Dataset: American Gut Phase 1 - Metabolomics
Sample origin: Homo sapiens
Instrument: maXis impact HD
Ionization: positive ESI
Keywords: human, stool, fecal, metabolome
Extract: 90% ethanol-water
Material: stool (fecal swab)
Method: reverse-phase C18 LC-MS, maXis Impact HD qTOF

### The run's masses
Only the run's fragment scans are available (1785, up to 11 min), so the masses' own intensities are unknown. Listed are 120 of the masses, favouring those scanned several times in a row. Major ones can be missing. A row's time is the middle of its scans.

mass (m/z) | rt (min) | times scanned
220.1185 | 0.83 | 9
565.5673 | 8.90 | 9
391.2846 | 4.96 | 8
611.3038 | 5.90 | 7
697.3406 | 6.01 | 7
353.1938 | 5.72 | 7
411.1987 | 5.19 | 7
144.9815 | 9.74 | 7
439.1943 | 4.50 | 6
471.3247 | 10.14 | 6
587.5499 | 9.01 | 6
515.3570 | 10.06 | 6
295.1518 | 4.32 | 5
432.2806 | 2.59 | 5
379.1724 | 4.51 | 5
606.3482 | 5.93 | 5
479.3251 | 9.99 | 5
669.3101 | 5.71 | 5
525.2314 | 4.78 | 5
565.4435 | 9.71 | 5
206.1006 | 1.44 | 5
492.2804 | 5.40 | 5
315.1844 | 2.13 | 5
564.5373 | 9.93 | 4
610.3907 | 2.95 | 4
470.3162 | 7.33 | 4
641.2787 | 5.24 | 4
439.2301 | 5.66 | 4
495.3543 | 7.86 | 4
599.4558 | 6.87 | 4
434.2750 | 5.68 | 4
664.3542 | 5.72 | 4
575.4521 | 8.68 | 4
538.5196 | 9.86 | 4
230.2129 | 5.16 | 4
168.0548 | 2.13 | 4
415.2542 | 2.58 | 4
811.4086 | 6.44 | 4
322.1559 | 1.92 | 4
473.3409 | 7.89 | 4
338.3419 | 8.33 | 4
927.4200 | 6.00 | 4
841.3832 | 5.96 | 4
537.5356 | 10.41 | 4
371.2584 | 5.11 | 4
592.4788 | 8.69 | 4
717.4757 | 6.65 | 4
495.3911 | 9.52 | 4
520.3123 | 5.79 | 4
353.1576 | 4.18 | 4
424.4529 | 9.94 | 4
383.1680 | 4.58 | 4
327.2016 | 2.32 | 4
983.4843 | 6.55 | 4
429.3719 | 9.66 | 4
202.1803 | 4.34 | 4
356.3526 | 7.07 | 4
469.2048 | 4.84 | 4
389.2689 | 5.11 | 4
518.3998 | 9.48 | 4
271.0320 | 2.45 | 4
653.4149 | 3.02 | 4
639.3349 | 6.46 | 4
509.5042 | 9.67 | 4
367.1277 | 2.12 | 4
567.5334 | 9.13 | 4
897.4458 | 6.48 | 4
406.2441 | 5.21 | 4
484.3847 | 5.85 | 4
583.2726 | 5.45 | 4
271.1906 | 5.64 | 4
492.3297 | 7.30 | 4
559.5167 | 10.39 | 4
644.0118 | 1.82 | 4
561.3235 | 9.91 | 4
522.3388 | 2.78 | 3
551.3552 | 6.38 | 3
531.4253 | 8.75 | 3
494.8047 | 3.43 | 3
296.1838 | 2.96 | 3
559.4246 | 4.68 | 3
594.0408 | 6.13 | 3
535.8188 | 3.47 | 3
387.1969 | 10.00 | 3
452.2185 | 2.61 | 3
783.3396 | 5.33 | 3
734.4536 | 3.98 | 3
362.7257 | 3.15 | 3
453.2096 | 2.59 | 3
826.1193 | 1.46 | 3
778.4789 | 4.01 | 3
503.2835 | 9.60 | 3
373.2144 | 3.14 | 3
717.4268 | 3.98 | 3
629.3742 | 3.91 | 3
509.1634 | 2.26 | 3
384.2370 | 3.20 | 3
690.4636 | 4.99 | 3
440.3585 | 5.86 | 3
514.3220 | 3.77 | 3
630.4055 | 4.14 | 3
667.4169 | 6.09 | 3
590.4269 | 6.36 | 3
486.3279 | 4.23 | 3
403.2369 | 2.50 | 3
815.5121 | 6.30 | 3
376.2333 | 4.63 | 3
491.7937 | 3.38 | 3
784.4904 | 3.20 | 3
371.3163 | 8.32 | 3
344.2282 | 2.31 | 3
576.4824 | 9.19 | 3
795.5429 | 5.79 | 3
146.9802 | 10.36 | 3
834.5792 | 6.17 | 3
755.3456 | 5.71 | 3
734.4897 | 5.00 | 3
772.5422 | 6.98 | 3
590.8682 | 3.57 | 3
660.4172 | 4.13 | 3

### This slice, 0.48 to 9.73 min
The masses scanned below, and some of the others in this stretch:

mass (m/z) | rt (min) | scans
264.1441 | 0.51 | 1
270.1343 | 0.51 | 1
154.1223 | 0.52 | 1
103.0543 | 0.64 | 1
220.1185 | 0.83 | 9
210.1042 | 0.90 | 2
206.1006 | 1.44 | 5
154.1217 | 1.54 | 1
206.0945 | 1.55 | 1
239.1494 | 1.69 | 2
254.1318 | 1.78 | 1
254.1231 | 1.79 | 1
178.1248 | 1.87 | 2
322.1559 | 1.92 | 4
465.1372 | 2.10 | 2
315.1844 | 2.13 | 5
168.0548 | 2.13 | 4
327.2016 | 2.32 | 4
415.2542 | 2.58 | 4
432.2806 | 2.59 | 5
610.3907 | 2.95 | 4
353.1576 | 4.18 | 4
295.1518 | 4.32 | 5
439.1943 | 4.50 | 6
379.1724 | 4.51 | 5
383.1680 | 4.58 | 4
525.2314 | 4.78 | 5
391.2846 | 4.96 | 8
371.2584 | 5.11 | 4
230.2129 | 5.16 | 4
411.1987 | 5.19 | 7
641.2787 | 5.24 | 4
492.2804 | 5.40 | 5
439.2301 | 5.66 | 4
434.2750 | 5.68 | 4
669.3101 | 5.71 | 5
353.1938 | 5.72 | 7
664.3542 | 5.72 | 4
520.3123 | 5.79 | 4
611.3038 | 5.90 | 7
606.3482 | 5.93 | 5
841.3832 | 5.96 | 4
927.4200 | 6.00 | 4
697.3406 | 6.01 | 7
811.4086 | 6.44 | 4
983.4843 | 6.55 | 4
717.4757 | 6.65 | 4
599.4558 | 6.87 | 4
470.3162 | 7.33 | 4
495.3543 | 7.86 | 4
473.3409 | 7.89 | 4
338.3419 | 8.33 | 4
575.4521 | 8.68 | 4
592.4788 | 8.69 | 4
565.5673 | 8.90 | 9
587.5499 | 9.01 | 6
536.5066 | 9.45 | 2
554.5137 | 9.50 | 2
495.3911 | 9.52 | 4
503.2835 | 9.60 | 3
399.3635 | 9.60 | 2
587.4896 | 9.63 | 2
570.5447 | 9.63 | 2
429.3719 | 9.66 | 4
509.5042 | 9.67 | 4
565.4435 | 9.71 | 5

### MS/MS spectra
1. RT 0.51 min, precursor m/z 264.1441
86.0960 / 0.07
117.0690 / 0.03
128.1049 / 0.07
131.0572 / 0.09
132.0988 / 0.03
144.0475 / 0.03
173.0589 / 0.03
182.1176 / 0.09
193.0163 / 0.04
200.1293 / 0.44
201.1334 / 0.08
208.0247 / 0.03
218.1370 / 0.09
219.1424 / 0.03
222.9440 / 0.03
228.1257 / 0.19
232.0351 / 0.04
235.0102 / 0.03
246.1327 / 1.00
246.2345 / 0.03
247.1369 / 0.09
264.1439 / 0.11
C11H22NO6+; most likely C11H21NO6 as [M+H]+. No structure assigned. Confidence 0.92. Likely class: Carboxylic acids and derivatives. This scan alone may not settle the call.
Peaks: 86.0960 = C5H12N+; 182.1176 = C10H16NO2+; 218.1370 = C10H20NO4+ (CH2O2 lost); 246.1327 = C11H20NO5+ (H2O lost); 264.1439 = precursor
Structure candidates for C11H21NO6 [M+H]+, most likely first: CC(C)CC(NCC(=O)C(O)C(O)CO)C(=O)O (0.17); CC(C)CC(NCC1(O)OCC(O)C1O)C(=O)O (in silico) (0.05); something else (0.78)

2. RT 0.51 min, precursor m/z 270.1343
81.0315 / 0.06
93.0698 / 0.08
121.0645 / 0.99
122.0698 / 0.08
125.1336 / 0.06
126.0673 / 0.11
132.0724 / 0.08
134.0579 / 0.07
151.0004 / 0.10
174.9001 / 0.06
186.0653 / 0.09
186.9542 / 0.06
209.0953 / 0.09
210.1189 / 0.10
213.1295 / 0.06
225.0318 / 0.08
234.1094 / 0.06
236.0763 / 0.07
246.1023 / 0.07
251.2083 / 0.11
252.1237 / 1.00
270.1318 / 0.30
Ion formula probably C14H16N5O+. Confidence 0.58.
Peaks: 93.0698 = C7H9+; 121.0645 = C8H9O+; 186.0653 = C10H8N3O+ (C4H8N2 lost); 252.1237 = C14H14N5+ (H2O lost); 270.1318 = precursor
Structure candidates for C14H15N5O [M+H]+, most likely first: Cn1ncc2c(NCc3ccccc3CO)ncnc21 (0.14); COc1ccc(CNc2ncnc3c2cnn3C)cc1 (0.05); something else (0.81)

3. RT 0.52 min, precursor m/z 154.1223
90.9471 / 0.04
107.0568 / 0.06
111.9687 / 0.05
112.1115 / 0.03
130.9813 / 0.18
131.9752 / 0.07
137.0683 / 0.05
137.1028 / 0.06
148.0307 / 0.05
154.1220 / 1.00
C9H16NO+; most likely C9H15NO as [M+H]+. No structure assigned.

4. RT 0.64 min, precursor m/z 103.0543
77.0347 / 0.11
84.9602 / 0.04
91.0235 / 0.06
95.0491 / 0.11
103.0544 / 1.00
Ion formula probably C8H7+.

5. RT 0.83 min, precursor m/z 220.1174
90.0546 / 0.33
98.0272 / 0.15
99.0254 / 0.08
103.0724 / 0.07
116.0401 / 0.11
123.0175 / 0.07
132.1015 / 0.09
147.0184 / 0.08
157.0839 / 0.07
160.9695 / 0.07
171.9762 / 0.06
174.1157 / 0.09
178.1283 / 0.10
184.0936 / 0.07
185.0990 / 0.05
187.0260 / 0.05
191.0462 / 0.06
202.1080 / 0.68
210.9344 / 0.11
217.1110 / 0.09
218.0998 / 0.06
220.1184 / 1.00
C9H18NO5+; most likely C9H17NO5 as [M+H]+. No structure assigned. Confidence 0.87.
Peaks: 90.0546 = C3H8NO2+; 132.1015 = C6H14NO2+ (C3H4O3 lost); 202.1080 = C9H16NO4+ (H2O lost); 220.1184 = precursor
Structure candidates for C9H17NO5 [M+H]+, most likely first: pantothenic acid, CC(C)(CO)C(O)C(=O)NCCC(=O)O (0.43); Hyacinthacine c4, CC1C(O)C(O)C2C(O)C(O)C(CO)N12 (0.06); something else (0.51)

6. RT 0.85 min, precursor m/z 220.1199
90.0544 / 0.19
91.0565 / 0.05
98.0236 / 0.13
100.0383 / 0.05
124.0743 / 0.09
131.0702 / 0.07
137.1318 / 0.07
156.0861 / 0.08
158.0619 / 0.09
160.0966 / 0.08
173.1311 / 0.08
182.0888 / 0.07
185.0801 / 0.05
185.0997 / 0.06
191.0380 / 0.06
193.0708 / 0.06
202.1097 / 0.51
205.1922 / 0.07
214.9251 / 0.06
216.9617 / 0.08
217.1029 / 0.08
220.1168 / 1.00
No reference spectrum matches. Formula: undetermined. Precursor loses H2O to 202.1097.

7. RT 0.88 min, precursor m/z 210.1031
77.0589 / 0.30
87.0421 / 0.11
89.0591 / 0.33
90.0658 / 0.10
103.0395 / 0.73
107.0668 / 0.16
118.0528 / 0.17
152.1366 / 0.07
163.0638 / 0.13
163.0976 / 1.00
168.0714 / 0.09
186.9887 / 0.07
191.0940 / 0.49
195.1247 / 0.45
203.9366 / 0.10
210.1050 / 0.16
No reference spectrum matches. Formula: undetermined.

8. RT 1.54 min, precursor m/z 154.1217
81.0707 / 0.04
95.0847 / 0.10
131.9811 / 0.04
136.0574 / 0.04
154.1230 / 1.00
Ion formula probably C9H16NO+. This scan alone may not settle the call.

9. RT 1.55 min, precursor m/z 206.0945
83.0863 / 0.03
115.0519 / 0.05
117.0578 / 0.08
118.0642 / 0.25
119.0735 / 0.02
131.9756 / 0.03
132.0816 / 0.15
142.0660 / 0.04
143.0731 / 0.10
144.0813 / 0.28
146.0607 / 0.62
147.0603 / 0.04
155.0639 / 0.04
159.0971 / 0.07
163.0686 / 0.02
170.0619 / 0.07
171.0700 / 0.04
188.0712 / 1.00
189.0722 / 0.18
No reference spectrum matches. Formula: undetermined. Low-mass fragments fit 144.0813 C10H10N+, 118.0642 C8H8N+.

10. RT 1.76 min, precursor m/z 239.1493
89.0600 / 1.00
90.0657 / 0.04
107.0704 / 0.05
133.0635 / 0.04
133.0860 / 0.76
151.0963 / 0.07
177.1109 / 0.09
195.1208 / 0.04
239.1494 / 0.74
Likely pentaethylene glycol, OCCOCCOCCOCCOCCO (C10H22O6, [M+H]+). Confidence 0.75.
Peaks: 89.0600 = C4H9O2+ (piece *CCOCCO); 107.0704 = C4H11O3+ (piece *OCCOCCO); 151.0963 = C6H15O4+ (piece *OCCOCCOCCO); 239.1494 = precursor
Structure candidates for C10H22O6 [M+H]+, most likely first: pentaethylene glycol, OCCOCCOCCOCCOCCO (0.75); something else (0.25)

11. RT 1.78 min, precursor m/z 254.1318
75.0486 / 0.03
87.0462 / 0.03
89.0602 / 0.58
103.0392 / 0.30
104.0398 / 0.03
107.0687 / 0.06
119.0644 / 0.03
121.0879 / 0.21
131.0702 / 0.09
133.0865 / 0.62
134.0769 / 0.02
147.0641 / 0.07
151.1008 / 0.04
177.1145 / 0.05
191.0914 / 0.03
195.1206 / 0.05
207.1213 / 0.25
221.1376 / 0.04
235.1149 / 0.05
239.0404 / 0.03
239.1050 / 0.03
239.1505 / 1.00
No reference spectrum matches. Formula: undetermined.

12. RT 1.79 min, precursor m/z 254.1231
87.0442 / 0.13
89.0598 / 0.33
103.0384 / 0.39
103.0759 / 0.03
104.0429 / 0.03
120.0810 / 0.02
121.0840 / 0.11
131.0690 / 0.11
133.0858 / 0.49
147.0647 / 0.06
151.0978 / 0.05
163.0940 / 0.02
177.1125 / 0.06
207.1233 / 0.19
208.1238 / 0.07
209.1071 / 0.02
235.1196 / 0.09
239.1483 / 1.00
Ion formula probably C9H20NO7+.

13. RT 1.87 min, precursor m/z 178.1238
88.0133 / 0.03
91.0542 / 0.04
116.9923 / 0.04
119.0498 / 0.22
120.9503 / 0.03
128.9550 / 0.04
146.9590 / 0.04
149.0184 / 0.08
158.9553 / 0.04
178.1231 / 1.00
Ion formula C11H16NO+; adduct and structure open. This scan alone may not settle the call.

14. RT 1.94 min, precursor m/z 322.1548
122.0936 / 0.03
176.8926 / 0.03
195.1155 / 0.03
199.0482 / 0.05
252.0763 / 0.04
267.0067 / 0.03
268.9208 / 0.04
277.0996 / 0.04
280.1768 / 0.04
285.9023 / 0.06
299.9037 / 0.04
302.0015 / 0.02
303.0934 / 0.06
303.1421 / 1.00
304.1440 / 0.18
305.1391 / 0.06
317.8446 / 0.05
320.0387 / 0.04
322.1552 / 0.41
Ion formula probably C19H20N3O2+. This scan alone may not settle the call.

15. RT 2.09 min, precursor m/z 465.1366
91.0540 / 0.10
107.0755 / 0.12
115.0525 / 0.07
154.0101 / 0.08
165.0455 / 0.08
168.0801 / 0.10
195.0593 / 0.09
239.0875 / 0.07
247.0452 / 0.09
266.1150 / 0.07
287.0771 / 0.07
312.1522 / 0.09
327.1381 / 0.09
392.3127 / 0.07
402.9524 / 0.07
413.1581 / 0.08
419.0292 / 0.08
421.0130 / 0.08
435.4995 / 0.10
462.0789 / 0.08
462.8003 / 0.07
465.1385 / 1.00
Ion formula probably C20H26NaO11+. This scan alone may not settle the call.

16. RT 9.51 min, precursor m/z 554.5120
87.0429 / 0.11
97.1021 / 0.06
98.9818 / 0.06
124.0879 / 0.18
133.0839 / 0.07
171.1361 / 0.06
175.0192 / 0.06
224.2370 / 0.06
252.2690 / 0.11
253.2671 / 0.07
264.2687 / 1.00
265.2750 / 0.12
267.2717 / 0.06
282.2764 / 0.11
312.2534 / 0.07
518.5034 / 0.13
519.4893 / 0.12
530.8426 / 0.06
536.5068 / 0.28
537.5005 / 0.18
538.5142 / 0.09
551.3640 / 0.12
Likely the lipid Cer 34:1;O3 (C34H67NO4, [M+H]+). Confidence 0.75.
Peaks: 87.0429 = C4H7O2+; 224.2370 = C15H30N+; 252.2690 = C17H34N+; 264.2687 = C18H34N+; 312.2534 = C18H34NO3+

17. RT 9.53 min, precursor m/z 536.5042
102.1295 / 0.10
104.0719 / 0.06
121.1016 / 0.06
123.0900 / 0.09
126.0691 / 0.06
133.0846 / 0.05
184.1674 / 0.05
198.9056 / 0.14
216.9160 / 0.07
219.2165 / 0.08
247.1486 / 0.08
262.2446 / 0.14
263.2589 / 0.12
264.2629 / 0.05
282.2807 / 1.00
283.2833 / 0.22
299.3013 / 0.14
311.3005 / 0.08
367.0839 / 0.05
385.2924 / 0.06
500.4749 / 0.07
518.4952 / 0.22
Appears at about the same time as scan 16, and the two masses fit one molecule, C34H67NO4, as [M+H]+ there and [M+H-H2O]+ here. So this ion is probably C34H66NO3+.

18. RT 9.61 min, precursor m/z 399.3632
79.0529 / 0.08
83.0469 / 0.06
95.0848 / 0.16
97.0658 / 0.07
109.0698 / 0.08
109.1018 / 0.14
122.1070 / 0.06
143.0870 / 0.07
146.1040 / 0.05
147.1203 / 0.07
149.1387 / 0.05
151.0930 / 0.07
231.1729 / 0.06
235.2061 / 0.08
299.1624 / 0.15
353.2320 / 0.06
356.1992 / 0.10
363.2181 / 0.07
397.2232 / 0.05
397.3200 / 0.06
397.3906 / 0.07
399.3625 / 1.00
Ion formula C28H47O+; adduct and structure open. This scan alone may not settle the call.

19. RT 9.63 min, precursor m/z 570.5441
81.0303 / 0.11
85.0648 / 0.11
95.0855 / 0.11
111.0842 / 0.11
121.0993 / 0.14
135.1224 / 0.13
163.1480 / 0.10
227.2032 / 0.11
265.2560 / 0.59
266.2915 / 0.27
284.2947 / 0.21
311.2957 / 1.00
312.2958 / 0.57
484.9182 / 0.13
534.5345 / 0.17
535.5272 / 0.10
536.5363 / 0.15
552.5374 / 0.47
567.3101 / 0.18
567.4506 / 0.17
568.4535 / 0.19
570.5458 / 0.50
Ion formula probably C35H72NO4+.

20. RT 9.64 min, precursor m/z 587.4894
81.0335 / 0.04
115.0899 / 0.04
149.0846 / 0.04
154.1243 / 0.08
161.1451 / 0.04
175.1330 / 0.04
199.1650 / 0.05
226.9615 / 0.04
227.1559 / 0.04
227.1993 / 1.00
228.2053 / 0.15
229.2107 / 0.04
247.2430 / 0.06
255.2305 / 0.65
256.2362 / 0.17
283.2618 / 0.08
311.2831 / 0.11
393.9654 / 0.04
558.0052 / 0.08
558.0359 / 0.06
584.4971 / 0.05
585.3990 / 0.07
Ion formula probably C34H67O7+. This scan alone may not settle the call. Confidence 0.81.
Peaks: 175.1330 = C9H19O3+; 227.1993 = C14H27O2+; 247.2430 = C18H31+; 255.2305 = C16H31O2+; 283.2618 = C18H35O2+

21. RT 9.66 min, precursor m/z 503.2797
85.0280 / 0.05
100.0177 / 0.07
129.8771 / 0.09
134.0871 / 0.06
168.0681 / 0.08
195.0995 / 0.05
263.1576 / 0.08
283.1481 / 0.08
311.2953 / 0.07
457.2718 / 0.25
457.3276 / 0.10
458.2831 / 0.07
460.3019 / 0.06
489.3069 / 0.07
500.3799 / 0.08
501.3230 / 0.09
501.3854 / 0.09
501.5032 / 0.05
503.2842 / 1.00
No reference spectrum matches. Formula: undetermined. Precursor loses CH2O2 to 457.2718. Low-mass fragments fit 85.0280 C4H5O2+.

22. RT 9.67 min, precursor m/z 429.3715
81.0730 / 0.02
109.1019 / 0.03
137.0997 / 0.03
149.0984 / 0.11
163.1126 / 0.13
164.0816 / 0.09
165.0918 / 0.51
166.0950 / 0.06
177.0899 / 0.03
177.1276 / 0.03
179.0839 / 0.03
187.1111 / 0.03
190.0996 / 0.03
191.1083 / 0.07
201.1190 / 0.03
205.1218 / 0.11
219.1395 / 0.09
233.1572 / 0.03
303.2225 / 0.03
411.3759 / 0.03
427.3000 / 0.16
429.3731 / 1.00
Ion formula C29H49O2+; adduct and structure open. This scan alone may not settle the call.

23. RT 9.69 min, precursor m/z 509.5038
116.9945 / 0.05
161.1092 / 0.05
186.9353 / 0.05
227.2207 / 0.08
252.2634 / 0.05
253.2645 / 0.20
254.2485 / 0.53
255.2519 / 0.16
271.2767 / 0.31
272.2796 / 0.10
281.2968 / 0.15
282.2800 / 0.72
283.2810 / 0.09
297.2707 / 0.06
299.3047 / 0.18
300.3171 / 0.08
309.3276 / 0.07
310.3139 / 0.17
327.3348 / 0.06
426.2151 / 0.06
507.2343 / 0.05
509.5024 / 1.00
Ion formula probably C32H65N2O2+. Confidence 0.60.
Peaks: 253.2645 = C16H33N2+; 254.2485 = C16H32NO+; 282.2800 = C18H36NO+; 299.3047 = C18H39N2O+; 309.3276 = C20H41N2+; 327.3348 = C20H43N2O+; 509.5024 = precursor
Structure candidates for C32H64N2O2 [M+H]+, most likely first: N-[2-(tetradecanoylamino)ethyl]hexadecanamide, CCCCCCCCCCCCCCCC(=O)NCCNC(=O)CCCCCCCCCCCCC (0.14); N-[4-(tetradecanoylamino)butyl]tetradecanamide, CCCCCCCCCCCCCC(=O)NCCCCNC(=O)CCCCCCCCCCCCC (0.03); something else (0.83)

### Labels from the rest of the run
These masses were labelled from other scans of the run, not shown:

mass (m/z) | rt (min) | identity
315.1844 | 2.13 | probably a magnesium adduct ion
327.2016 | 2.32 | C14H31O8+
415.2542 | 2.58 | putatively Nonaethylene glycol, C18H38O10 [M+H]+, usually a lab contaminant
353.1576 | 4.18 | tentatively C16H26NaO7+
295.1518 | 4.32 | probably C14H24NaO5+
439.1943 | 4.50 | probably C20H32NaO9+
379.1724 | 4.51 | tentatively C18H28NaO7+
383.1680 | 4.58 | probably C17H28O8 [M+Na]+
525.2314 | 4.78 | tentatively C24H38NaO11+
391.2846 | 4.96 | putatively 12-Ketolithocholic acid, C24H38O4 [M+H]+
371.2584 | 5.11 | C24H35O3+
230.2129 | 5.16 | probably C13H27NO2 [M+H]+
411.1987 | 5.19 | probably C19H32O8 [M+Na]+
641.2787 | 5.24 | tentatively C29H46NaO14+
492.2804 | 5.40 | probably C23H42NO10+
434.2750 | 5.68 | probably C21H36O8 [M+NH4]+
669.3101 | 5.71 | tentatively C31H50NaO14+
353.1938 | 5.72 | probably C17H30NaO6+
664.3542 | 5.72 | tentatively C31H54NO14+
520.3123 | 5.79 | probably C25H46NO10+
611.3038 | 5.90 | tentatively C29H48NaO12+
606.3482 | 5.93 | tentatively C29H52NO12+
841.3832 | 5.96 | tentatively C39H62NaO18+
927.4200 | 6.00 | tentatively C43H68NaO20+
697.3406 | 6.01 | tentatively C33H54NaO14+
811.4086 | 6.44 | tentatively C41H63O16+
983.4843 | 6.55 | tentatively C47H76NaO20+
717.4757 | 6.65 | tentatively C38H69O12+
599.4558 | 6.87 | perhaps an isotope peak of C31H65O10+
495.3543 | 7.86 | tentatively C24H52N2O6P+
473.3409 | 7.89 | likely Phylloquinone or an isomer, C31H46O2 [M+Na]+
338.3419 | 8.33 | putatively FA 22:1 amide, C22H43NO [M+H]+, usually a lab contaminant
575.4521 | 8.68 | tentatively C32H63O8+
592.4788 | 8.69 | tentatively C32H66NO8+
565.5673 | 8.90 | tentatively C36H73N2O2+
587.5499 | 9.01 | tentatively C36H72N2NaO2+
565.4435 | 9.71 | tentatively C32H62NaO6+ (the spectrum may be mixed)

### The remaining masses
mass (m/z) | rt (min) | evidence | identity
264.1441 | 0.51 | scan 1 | probably C11H21NO6 [M+H]+
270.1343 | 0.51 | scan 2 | tentatively C14H16N5O+
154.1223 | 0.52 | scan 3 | probably C9H15NO [M+H]+
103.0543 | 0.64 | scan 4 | tentatively C8H7+
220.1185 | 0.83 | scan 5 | probably C9H17NO5 [M+H]+
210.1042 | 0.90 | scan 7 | no label
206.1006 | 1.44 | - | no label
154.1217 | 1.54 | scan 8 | tentatively C9H16NO+
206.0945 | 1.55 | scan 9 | no label
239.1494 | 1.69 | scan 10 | likely pentaethylene glycol, C10H22O6 [M+H]+, usually a lab contaminant
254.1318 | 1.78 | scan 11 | no label
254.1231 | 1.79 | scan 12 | tentatively C9H20NO7+
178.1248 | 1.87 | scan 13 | probably C11H16NO+
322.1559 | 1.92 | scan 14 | tentatively C19H20N3O2+
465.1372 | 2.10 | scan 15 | tentatively C20H26NaO11+
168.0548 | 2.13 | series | probably an ethoxylated polymer, in a series with steps of C2H4O
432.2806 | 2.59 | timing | probably [M+NH4]+ of the molecule that gives 415.2542 (putatively Nonaethylene glycol), usually a lab contaminant
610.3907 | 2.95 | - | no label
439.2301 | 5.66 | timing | probably [M+Na]+ of the molecule that gives 434.2750 (C21H36O8)
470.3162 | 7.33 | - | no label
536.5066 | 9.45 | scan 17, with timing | probably [M+H-H2O]+ of the molecule that gives 554.5137 (likely Cer 34:1;O3)
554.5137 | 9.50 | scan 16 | likely Cer 34:1;O3, C34H67NO4 [M+H]+
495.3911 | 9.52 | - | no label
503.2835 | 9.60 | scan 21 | no label
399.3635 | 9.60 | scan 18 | probably C28H47O+
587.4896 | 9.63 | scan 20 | tentatively C34H67O7+
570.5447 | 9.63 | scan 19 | tentatively C35H72NO4+
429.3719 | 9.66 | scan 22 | probably C29H49O2+
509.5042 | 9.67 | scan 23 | tentatively C32H65N2O2+

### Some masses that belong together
- At 2.58 min, 2 masses probably come from one molecule, putatively Nonaethylene glycol (C18H38O10), usually a lab contaminant: 415.2542 [M+H]+ and 432.2806 [M+NH4]+.
- At 5.68 min, 2 masses probably come from one molecule, C21H36O8: 434.2750 [M+NH4]+ and 439.2301 [M+Na]+.
- At 9.50 min, 2 masses probably come from one molecule, likely Cer 34:1;O3 (C34H67NO4): 554.5137 [M+H]+ and 536.5066 [M+H-H2O]+.